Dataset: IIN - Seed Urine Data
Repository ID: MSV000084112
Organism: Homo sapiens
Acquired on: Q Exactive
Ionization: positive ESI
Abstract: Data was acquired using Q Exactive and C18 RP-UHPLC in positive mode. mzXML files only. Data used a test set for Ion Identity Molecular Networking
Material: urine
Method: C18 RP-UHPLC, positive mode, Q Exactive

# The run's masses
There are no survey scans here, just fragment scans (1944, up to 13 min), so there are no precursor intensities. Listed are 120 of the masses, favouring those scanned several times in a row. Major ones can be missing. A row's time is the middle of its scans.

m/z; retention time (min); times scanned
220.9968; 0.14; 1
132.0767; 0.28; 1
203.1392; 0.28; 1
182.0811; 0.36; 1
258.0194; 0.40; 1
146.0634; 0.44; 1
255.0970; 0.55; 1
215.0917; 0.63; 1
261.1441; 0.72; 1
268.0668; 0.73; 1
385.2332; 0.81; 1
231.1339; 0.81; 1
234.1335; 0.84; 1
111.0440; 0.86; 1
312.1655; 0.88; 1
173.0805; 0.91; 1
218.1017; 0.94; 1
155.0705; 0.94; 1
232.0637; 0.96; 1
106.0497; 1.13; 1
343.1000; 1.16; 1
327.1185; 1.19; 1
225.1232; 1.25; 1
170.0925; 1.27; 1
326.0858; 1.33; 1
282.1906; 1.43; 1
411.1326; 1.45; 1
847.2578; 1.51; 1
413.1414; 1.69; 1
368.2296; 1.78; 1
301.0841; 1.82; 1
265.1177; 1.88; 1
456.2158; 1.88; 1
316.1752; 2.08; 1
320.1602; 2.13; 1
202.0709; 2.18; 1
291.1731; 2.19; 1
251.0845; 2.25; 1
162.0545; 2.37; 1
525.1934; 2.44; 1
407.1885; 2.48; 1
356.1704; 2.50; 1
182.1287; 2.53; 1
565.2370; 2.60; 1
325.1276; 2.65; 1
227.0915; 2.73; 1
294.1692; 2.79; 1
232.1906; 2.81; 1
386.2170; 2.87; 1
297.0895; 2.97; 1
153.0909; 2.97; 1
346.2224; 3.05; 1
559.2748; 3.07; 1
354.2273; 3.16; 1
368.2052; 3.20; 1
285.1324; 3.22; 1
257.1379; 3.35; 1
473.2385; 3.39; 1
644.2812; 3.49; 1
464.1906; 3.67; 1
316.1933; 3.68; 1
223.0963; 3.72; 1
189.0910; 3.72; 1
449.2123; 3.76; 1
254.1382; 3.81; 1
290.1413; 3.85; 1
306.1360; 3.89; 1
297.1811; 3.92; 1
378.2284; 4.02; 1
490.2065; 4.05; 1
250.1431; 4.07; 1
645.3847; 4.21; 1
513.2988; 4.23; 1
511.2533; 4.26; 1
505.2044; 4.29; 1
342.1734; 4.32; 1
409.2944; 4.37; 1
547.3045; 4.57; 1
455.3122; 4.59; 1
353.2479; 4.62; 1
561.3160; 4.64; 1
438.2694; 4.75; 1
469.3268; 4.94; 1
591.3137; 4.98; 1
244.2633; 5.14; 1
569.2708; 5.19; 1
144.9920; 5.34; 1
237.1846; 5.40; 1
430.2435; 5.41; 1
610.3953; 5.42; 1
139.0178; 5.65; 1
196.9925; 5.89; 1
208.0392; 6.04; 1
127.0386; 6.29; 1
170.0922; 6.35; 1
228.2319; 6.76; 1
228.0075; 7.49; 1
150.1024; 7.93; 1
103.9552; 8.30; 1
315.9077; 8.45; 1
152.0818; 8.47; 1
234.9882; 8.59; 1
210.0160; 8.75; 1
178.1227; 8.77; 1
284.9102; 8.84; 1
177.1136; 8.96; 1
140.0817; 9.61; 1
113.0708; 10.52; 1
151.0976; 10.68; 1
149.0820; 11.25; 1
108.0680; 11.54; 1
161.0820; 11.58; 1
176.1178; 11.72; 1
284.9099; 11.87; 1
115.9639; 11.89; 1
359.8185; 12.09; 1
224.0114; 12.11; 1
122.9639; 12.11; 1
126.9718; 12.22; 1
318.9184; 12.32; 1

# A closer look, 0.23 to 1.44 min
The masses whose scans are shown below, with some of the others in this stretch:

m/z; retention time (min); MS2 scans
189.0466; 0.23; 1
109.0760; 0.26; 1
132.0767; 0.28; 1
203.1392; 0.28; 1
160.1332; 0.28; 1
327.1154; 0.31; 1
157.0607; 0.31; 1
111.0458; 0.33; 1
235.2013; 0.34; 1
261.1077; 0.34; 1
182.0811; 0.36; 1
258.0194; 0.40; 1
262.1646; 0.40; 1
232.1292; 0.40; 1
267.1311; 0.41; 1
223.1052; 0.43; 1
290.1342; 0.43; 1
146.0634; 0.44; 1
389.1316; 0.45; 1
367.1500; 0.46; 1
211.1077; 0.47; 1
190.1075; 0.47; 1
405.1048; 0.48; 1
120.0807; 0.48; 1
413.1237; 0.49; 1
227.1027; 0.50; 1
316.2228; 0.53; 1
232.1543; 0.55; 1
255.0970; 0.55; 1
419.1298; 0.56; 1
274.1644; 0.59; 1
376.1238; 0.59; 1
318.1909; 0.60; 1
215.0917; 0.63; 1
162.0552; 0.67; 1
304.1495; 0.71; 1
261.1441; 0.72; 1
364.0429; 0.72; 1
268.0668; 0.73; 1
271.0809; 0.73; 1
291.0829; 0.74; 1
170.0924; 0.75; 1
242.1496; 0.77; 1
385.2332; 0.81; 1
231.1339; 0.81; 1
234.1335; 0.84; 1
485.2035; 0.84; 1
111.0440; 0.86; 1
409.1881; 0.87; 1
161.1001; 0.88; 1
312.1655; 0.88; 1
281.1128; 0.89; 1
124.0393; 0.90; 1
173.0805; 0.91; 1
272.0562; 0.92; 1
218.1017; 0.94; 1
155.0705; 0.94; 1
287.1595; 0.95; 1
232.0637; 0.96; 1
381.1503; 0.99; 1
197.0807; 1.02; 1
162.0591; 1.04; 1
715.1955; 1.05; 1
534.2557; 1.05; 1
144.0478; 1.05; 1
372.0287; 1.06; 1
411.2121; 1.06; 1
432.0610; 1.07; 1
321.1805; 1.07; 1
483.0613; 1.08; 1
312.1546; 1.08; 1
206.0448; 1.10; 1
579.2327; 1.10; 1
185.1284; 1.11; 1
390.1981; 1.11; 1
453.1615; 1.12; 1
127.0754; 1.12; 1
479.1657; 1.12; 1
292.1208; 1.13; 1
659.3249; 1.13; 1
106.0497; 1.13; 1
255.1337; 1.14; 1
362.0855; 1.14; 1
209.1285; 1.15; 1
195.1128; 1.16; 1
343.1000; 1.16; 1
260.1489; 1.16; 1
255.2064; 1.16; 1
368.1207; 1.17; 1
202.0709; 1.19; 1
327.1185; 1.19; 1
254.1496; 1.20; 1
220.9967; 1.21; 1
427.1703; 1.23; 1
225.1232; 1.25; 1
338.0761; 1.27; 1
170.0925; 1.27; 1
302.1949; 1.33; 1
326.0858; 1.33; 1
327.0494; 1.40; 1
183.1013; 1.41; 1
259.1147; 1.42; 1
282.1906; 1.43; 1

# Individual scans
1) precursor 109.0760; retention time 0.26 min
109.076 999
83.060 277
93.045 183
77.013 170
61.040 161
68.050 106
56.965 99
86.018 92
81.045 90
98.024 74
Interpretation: The ion is C6H9N2+. Confidence 0.99.
Peak assignments:
  109.076 = C6H9N2+ (precursor)
  93.045 = C5H5N2+ (loss of CH4)
  83.060 = C4H7N2+ (loss of C2H2)
  81.045 = C4H5N2+ (loss of C2H4)
  68.050 = C4H6N+ (loss of C2H3N)

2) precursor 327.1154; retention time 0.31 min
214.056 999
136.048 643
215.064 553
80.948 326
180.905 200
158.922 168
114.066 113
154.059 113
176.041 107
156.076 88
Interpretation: Fragments with one fitting formula: 156.076 C6H10N3O2+.

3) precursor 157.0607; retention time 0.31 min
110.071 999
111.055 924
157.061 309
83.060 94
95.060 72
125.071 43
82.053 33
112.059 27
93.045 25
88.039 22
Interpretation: The ion is C6H9N2O3+.

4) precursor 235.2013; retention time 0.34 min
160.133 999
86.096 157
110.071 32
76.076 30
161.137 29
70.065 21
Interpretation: Formula candidates: C11H27N2O3+, score 0.77. If C11H27N2O3+: assigned product ions: 160.133 C8H18NO2+, 86.096 C5H12N+.

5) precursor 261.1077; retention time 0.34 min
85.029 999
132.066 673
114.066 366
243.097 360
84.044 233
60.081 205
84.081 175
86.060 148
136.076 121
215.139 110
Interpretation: Tentatively gamma-Glutamylhydroxyproline, NC(CCC(=O)N1CC(O)CC1C(=O)O)C(=O)O or a related isomer (C10H16N2O6, [M+H]+). Confidence 0.50. Likely class: Carboxylic acids and derivatives.
Peak assignments:
  243.097 = C10H15N2O5+ (loss of H2O)
  136.076 = C8H10NO+ (loss of C2H7NO5)
  132.066 = C5H10NO3+ (loss of C5H7NO3)
  86.060 = C4H8NO+ (loss of C6H9NO5)
  85.029 = C4H5O2+ (loss of C6H12N2O4)
  84.081 = C5H10N+ (loss of C5H7NO6)
  84.044 = C4H6NO+ (loss of C6H11NO5)
  60.081 = C3H10N+

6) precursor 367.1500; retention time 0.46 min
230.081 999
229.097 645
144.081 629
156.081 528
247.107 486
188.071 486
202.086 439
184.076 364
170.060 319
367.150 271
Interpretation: C17H22N2O7, [M+H]+: 1-beta-D-Glucopyranosyl-L-tryptophan or an isomer (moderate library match). NC(Cc1cn(C2OC(CO)C(O)C(O)C2O)c2ccccc12)C(=O)O. Class: Nucleosides, nucleotides, and analogues > Nucleoside and nucleotide analogues.
Peak assignments:
  367.150 = C17H23N2O7+ (precursor)
  230.081 = C13H12NO3+ (loss of C4H11NO4)
  229.097 = C13H13N2O2+ (loss of C4H10O5)
  202.086 = C12H12NO2+ (loss of C5H11NO5)
  188.071 = C11H10NO2+ (loss of C6H13NO5)
  184.076 = C12H10NO+ (loss of C5H13NO6)
  170.060 = C11H8NO+ (loss of C6H15NO6)
  156.081 = C11H10N+
  144.081 = C10H10N+

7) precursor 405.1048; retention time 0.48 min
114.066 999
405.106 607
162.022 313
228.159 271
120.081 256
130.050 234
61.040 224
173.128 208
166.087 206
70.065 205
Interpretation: Appears at about the same time as scan 6, and the two masses fit one molecule, C17H22N2O7, as [M+H]+ there and [M+K]+ here. So this ion is probably C17H22KN2O7+.
Peak assignments:
  405.106 = C17H22KN2O7+ (precursor)
  173.128 = C8H17N2O2+
  166.087 = C9H12NO2+
  130.050 = C5H8NO3+
  120.081 = C8H10N+
  70.065 = C4H8N+

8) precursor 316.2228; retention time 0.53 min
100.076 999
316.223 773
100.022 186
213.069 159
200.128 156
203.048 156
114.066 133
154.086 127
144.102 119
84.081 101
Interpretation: Best ion formula, uncertain: C15H30N3O4+. Confidence 0.60.
Peak assignments:
  316.223 = C15H30N3O4+ (precursor)
  200.128 = C10H18NO3+ (loss of C5H12N2O)
  154.086 = C8H12NO2+ (loss of C7H18N2O2)
  144.102 = C7H14NO2+ (loss of C8H16N2O2)
  114.066 = C4H8N3O+
  100.076 = C5H10NO+
  84.081 = C5H10N+

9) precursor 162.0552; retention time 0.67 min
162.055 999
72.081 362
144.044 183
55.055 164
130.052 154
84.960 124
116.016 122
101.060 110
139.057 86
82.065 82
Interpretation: Best ion formula, uncertain: C9H8NO2+.

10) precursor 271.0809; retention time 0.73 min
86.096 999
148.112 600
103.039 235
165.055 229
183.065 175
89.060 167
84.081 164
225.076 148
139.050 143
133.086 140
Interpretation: Precursor loses CH2O2 to 225.076. Fragments with one fitting formula: 139.050 C6H7N2O2+, 133.086 C6H13O3+, 103.039 C4H7O3+, 89.060 C4H9O2+, 84.081 C5H10N+.

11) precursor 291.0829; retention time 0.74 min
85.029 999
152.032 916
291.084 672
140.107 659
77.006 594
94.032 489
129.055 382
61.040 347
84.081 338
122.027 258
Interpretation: Fragments with one fitting formula: 129.055 C6H9O3+, 85.029 C4H5O2+, 84.081 C5H10N+. Formula candidates: C11H19N2O3S2+, score 0.39.

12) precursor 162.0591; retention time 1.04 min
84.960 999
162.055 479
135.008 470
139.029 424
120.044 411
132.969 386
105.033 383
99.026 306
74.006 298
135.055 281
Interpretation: Best ion formula, uncertain: C6H12NO2S+. A better scan would help confirm this. Much of the strong signal is not assigned to this ion.

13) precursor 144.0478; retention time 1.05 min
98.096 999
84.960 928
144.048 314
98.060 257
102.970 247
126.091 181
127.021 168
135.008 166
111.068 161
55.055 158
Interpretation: Best ion formula, uncertain: C6H10NOS+.

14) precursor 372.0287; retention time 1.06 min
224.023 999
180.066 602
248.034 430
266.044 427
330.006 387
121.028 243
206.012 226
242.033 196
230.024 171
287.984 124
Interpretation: Unknown.

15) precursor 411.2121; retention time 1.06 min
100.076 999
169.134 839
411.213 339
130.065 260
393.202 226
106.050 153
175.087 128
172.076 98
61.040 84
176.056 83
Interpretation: Precursor loses H2O to 393.202. Formula candidates: C20H31N2O7+, score 0.82. Top candidate: [M+H]+ of C20H30N2O7. If C20H31N2O7+: fragments: 393.202 C20H29N2O6+, 176.056 C6H10NO5+, 175.087 C10H11N2O+, 172.076 C11H10NO+, 169.134 C9H17N2O+, 130.065 C9H8N+, 106.050 C3H8NO3+, 100.076 C5H10NO+.

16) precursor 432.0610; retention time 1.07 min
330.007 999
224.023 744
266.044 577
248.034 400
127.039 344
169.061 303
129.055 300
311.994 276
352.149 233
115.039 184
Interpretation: Fragments with one fitting formula: 169.061 C7H9N2O3+, 129.055 C6H9O3+, 127.039 C6H7O3+, 115.039 C5H7O3+.

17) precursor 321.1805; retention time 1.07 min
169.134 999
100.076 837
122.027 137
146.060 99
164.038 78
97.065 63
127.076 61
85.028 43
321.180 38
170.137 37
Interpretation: Formula candidates: C17H25N2O4+, score 0.53. If C17H25N2O4+: fragments: 169.134 C9H17N2O+, 146.060 C9H8NO+, 127.076 C7H11O2+, 100.076 C5H10NO+, 97.065 C6H9O+, 85.028 C4H5O2+.

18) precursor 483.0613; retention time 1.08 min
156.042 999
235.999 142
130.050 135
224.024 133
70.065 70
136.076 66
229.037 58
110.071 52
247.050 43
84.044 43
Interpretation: Fragments with one fitting formula: 130.050 C5H8NO3+, 110.071 C5H8N3+, 70.065 C4H8N+.

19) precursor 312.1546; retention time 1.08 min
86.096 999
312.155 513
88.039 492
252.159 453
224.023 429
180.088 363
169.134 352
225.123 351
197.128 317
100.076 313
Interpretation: Best ion formula, uncertain: C14H22N3O5+. Another ion of the same compound would help confirm this. Confidence 0.76.
Peak assignments:
  312.155 = C14H22N3O5+ (precursor)
  225.123 = C11H17N2O3+ (loss of C3H5NO2)
  197.128 = C10H17N2O2+ (loss of C4H5NO3)
  169.134 = C9H17N2O+ (loss of C5H5NO4)
  100.076 = C5H10NO+
  88.039 = C3H6NO2+
  86.096 = C5H12N+

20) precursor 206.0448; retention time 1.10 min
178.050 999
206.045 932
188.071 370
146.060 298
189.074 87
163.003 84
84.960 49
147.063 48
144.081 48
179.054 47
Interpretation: Likely xanthurenic acid, O=C(O)c1cc(O)c2cccc(O)c2n1 (C10H7NO4, [M+H]+). Confidence 0.74. Likely class: Quinolines and derivatives.
Peak assignments:
  206.045 = C10H8NO4+ (precursor)
  178.050 = C9H8NO3+ (loss of CO)
Chance of each structure for C10H7NO4 [M+H]+:
  xanthurenic acid, O=C(O)c1cc(O)c2cccc(O)c2n1: 74%
  not listed: 26%

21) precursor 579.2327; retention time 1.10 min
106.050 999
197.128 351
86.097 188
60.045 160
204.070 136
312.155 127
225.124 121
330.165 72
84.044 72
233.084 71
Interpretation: Fragments with one fitting formula: 106.050 C3H8NO3+, 86.097 C5H12N+, 84.044 C4H6NO+, 60.045 C2H6NO+.

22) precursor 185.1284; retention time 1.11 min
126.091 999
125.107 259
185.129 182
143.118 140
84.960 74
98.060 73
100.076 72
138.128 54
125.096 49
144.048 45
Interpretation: Ion C9H17N2O2+, likely [M+H]+ of C9H16N2O2; structure open. Confidence 0.86.
Peak assignments:
  185.129 = C9H17N2O2+ (precursor)
  143.118 = C7H15N2O+ (loss of C2H2O)
  126.091 = C7H12NO+ (loss of C2H5NO)
  125.107 = C7H13N2+ (loss of C2H4O2)
  125.096 = C8H13O+ (loss of CH4N2O)
  100.076 = C5H10NO+ (loss of C4H7NO)
  98.060 = C5H8NO+ (loss of C4H9NO)
Chance of each structure for C9H16N2O2 [M+H]+:
  N-[3-(2-oxopyrrolidin-1-yl)propyl]acetamide, CC(=O)NCCCN1CCCC1=O: 38%
  not listed: 62%

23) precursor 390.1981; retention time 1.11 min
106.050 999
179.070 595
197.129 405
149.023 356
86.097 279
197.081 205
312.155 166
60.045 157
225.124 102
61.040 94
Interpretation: Fragments with one fitting formula: 106.050 C3H8NO3+, 86.097 C5H12N+, 60.045 C2H6NO+.

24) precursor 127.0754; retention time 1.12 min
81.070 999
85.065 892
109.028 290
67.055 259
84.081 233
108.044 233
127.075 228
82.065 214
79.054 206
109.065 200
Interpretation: Precursor loses H2O to 109.065, C2H2O to 85.065, CH2O2 to 81.070, C2H4O2 to 67.055. Fragments with one fitting formula: 109.065 C7H9O+, 85.065 C5H9O+, 82.065 C5H8N+, 81.070 C6H9+, 79.054 C6H7+, 67.055 C5H7+.

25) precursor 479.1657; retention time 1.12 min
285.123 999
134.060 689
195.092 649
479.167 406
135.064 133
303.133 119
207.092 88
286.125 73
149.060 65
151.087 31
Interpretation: Best ion formula, uncertain: C22H27N2O10+. Confidence 0.66.
Peak assignments:
  479.167 = C22H27N2O10+ (precursor)
  303.133 = C16H19N2O4+ (loss of C6H8O6)
  285.123 = C16H17N2O3+ (loss of C6H10O7)
  207.092 = C14H11N2+
  195.092 = C13H11N2+
  149.060 = C9H9O2+
  134.060 = C8H8NO+
Chance of each structure for C22H26N2O10 [M+H]+:
  O=C(O)C1OC(OC(CC(O)C(O)CO)c2nccc3c2[nH]c2ccccc23)C(O)C(O)C1O (in silico): 9%
  O=C(O)C1OC(OC(CC(O)c2nccc3c2[nH]c2ccccc23)C(O)CO)C(O)C(O)C1O (in silico): 4%
  not listed: 87%

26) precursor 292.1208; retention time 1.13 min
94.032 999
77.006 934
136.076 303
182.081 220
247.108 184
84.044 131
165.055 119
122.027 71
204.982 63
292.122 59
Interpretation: Formula candidates: C12H22NO5S+, score 0.65. Top candidate: [M+H]+ of C12H21NO5S. If C12H22NO5S+: fragment formulas: 182.081 C9H12NO3+, 165.055 C9H9O3+, 136.076 C8H10NO+, 122.027 C3H8NO2S+, 94.032 C2H8NOS+, 84.044 C4H6NO+, 77.006 C2H5OS+.

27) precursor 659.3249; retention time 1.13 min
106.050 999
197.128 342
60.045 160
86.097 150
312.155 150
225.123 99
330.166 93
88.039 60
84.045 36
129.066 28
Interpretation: Best ion formula, uncertain: C28H47N6O12+. Confidence 0.89.
Peak assignments:
  330.166 = C14H24N3O6+
  312.155 = C14H22N3O5+
  225.123 = C11H17N2O3+
  197.128 = C10H17N2O2+
  106.050 = C3H8NO3+
  88.039 = C3H6NO2+
  86.097 = C5H12N+
  60.045 = C2H6NO+
Chance of each structure for C14H23N3O6 [2M+H]+:
  CC(C)CC(NC(=O)C1CCC(=O)N1)C(=O)NC(CO)C(=O)O (in silico): 20%
  not listed: 80%

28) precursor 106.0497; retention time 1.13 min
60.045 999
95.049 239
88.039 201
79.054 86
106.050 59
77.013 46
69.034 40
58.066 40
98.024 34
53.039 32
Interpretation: Likely SERINE, NC(CO)C(=O)O (C3H7NO3, [M+H]+). Confidence 0.81. Likely class: Carboxylic acids and derivatives.
Peak assignments:
  106.050 = C3H8NO3+ (precursor)
  88.039 = C3H6NO2+ (loss of H2O)
  60.045 = C2H6NO+ (loss of CH2O2)
Chance of each structure for C3H7NO3 [M+H]+:
  SERINE, NC(CO)C(=O)O: 81%
  not listed: 19%

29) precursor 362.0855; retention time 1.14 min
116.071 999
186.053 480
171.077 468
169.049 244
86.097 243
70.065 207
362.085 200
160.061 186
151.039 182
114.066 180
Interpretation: Best ion formula, uncertain: C15H17NNaO8+. A better scan would help confirm this. Confidence 0.58.
Peak assignments:
  362.085 = C15H17NNaO8+ (precursor)
  186.053 = C9H9NNaO2+ (loss of C6H8O6)
  169.049 = C8H9O4+ (loss of C7H8NNaO4)
  160.061 = C6H10NO4+
  151.039 = C8H7O3+
  116.071 = C5H10NO2+
  86.097 = C5H12N+
  70.065 = C4H8N+

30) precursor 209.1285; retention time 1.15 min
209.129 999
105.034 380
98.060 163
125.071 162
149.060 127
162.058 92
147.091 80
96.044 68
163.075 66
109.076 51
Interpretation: Best ion formula, uncertain: C11H17N2O2+. Confidence 0.81.
Peak assignments:
  209.129 = C11H17N2O2+ (precursor)
  163.075 = C10H11O2+ (loss of CH6N2)
  149.060 = C9H9O2+ (loss of C2H8N2)
  147.091 = C9H11N2+ (loss of C2H6O2)
  125.071 = C6H9N2O+ (loss of C5H8O)
  109.076 = C6H9N2+ (loss of C5H8O2)
  105.034 = C7H5O+ (loss of C4H12N2O)
  98.060 = C5H8NO+ (loss of C6H9NO)
  96.044 = C5H6NO+ (loss of C6H11NO)

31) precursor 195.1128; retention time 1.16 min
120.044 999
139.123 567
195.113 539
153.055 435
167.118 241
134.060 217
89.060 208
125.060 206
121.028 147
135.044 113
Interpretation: Ion C10H15N2O2+, likely [M+H]+ of C10H14N2O2; structure open. Confidence 0.75.
Peak assignments:
  195.113 = C10H15N2O2+ (precursor)
  167.118 = C9H15N2O+ (loss of CO)
  139.123 = C8H15N2+ (loss of C2O2)
  135.044 = C8H7O2+ (loss of C2H8N2)
  134.060 = C8H8NO+ (loss of C2H7NO)
  125.060 = C7H9O2+ (loss of C3H6N2)
  121.028 = C7H5O2+ (loss of C3H10N2)
  120.044 = C7H6NO+ (loss of C3H9NO)

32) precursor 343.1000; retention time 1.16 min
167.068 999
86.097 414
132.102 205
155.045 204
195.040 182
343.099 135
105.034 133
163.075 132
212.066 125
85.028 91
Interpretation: Precursor loses C6H8O6 to 167.068. Fragments with one fitting formula: 155.045 C6H7N2O3+, 132.102 C6H14NO2+, 86.097 C5H12N+, 85.028 C4H5O2+.

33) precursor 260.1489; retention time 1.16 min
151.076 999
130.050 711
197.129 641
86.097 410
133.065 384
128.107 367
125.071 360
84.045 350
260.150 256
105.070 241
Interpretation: Ion C12H22NO5+, likely [M+H]+ of C12H21NO5; structure open. A better scan would help confirm this. Confidence 0.75.
Peak assignments:
  260.150 = C12H22NO5+ (precursor)
  151.076 = C9H11O2+
  133.065 = C9H9O+
  130.050 = C5H8NO3+ (loss of C7H14O2)
  128.107 = C7H14NO+ (loss of C5H8O4)
  105.070 = C8H9+
  86.097 = C5H12N+ (loss of C7H10O5)
  84.045 = C4H6NO+ (loss of C8H16O4)

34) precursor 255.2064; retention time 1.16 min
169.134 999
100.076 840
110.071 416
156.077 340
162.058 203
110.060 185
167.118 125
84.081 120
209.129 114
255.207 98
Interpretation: Best ion formula, uncertain: C14H27N2O2+. Confidence 0.77.
Peak assignments:
  255.207 = C14H27N2O2+ (precursor)
  169.134 = C9H17N2O+ (loss of C5H10O)
  167.118 = C9H15N2O+ (loss of C5H12O)
  110.060 = C6H8NO+ (loss of C8H19NO)
  100.076 = C5H10NO+ (loss of C9H17NO)
  84.081 = C5H10N+ (loss of C9H17NO2)

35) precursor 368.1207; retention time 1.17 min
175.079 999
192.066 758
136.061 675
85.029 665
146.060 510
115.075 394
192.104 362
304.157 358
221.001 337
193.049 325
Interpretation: Fragments with one fitting formula: 115.075 C6H11O2+, 85.029 C4H5O2+.

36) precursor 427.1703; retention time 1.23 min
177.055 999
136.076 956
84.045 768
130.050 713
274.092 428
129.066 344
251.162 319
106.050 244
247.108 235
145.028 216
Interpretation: Ion C19H27N2O9+, likely [M+H]+ of C19H26N2O9; structure open. Confidence 0.79. Likely class: Carboxylic acids and derivatives.
Peak assignments:
  274.092 = C11H16NO7+ (loss of C8H11NO2)
  247.108 = C13H15N2O3+ (loss of C6H12O6)
  177.055 = C10H9O3+
  145.028 = C9H5O2+
  136.076 = C8H10NO+
  130.050 = C5H8NO3+
  129.066 = C5H9N2O2+
  106.050 = C3H8NO3+
  84.045 = C4H6NO+

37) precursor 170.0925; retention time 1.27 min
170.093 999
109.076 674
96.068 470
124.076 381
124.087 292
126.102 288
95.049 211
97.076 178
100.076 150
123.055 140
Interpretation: Ion C7H12N3O2+, likely [M+H]+ of C7H11N3O2; structure open. Confidence 0.95.
Peak assignments:
  170.093 = C7H12N3O2+ (precursor)
  126.102 = C6H12N3+ (loss of CO2)
  124.087 = C6H10N3+ (loss of CH2O2)
  123.055 = C6H7N2O+ (loss of CH5NO)
  109.076 = C6H9N2+ (loss of CH3NO2)
  100.076 = C5H10NO+ (loss of C2H2N2O)
  97.076 = C5H9N2+ (loss of C2H3NO2)
  95.049 = C6H7O+ (loss of CH5N3O)
Chance of each structure for C7H11N3O2 [M+H]+:
  3-methylhistidine, Cn1cncc1CC(N)C(=O)O: 43%
  1-Methyl-L-histidine, Cn1cnc(CC(N)C(=O)O)c1: 11%
  not listed: 46%

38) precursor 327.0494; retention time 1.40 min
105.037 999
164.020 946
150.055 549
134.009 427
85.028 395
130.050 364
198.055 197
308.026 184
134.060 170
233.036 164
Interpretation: Likely CC(=O)NC(CSC(S)=NCCC[S+](C)[O-])C(=O)O (C10H18N2O4S3, [M+H]+). Confidence 0.74. Likely class: Carboxylic acids and derivatives.
Peak assignments:
  164.020 = C5H10NOS2+ from *C(S)=NCCC[S+](C)[O-]
  150.055 = C8H8NO2+
  134.060 = C8H8NO+
  134.009 = C4H8NS2+ (loss of C6H11NO4S)
  130.050 = C5H8NO3+ from *CC(NC(C)=O)C(=O)O
  105.037 = C4H9OS+ from *CCC[S+](C)[O-]
  85.028 = C4H5O2+
Chance of each structure for C10H18N2O4S3 [M+H]+:
  CC(=O)NC(CSC(S)=NCCC[S+](C)[O-])C(=O)O: 74%
  not listed: 26%

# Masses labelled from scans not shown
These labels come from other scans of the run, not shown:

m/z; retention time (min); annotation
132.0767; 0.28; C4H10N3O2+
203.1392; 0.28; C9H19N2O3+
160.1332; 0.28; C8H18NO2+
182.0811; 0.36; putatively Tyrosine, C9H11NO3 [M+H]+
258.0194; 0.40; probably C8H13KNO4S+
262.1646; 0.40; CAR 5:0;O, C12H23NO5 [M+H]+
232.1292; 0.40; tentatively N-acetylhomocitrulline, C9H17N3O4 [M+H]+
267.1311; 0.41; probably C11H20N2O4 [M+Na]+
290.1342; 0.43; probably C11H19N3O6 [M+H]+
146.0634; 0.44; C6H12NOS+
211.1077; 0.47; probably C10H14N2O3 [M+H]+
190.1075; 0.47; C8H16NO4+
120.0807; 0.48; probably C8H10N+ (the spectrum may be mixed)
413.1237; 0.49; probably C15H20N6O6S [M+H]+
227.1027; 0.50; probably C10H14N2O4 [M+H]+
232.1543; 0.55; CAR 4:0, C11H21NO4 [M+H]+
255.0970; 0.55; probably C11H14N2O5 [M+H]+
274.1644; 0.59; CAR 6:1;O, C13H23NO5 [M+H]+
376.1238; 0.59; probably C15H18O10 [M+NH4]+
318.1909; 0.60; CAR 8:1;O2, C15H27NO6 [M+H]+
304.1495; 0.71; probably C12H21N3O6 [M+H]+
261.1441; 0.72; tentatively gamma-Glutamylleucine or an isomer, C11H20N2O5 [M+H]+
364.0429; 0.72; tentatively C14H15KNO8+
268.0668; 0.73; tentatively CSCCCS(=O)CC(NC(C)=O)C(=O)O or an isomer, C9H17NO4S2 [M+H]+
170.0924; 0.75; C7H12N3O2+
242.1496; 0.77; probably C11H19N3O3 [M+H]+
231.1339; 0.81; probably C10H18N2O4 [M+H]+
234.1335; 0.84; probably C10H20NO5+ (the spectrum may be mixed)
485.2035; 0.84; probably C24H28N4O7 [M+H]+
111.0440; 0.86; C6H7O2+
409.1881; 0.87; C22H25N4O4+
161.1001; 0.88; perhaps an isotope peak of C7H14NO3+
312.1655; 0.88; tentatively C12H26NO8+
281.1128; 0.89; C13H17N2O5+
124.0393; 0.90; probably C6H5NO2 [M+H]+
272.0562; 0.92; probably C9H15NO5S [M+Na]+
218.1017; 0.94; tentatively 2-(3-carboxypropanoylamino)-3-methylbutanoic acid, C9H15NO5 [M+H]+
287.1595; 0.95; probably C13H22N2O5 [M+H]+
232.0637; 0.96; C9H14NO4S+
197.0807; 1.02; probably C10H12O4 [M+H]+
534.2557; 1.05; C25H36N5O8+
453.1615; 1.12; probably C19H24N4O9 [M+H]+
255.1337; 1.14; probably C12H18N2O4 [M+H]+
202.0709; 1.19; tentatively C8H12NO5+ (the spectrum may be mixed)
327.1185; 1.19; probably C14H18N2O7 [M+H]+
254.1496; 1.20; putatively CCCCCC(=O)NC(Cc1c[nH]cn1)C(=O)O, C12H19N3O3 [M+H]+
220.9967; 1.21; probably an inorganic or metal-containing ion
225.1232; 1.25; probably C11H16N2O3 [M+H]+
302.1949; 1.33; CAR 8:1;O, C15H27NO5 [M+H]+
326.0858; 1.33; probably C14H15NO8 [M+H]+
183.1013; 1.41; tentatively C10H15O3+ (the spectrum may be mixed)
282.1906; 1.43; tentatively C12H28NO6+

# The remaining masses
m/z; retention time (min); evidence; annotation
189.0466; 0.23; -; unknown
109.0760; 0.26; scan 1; C6H9N2+
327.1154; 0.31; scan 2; unknown
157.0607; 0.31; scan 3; probably C6H9N2O3+
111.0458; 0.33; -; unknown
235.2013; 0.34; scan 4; unknown
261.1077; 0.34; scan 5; tentatively gamma-Glutamylhydroxyproline or an isomer, C10H16N2O6 [M+H]+
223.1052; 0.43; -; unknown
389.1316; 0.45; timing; probably [M+Na]+ of the molecule that gives 367.1500 (tentatively 1-beta-D-Glucopyranosyl-L-tryptophan or an isomer)
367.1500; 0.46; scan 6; tentatively 1-beta-D-Glucopyranosyl-L-tryptophan or an isomer, C17H22N2O7 [M+H]+
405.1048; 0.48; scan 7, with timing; probably [M+K]+ of the molecule that gives 367.1500 (tentatively 1-beta-D-Glucopyranosyl-L-tryptophan or an isomer)
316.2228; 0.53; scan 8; tentatively C15H30N3O4+
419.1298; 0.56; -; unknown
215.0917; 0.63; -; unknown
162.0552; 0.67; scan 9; tentatively C9H8NO2+
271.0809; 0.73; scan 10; unknown
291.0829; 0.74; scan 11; unknown
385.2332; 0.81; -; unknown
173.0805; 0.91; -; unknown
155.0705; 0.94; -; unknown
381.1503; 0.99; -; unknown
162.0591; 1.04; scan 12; tentatively C6H12NO2S+ (the spectrum may be mixed)
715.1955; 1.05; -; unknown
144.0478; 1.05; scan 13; tentatively C6H10NOS+
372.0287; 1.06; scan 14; unknown
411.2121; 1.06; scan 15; unknown
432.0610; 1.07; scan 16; unknown
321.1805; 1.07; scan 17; unknown
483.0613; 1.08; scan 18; unknown
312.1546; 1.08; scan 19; tentatively C14H22N3O5+
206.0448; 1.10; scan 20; likely xanthurenic acid, C10H7NO4 [M+H]+
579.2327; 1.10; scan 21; unknown
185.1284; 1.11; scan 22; probably C9H16N2O2 [M+H]+
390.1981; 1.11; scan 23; unknown
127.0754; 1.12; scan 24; unknown
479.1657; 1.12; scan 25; tentatively C22H27N2O10+
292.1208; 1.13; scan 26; unknown
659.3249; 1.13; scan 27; tentatively C28H47N6O12+
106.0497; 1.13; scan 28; likely SERINE, C3H7NO3 [M+H]+
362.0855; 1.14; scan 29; tentatively C15H17NNaO8+
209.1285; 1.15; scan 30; tentatively C11H17N2O2+
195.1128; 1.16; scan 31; probably C10H14N2O2 [M+H]+
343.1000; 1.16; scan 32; unknown
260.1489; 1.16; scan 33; probably C12H21NO5 [M+H]+
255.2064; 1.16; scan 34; tentatively C14H27N2O2+
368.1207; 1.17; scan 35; unknown
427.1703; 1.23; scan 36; probably C19H26N2O9 [M+H]+
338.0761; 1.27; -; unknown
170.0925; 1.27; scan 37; probably C7H11N3O2 [M+H]+
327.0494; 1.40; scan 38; likely CC(=O)NC(CSC(S)=NCCC[S+](C)[O-])C(=O)O, C10H18N2O4S3 [M+H]+
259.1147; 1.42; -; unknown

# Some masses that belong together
- At 0.46 min, 3 masses probably come from one molecule, tentatively 1-beta-D-Glucopyranosyl-L-tryptophan or an isomer (C17H22N2O7): 367.1500 [M+H]+, 389.1316 [M+Na]+ and 405.1048 [M+K]+.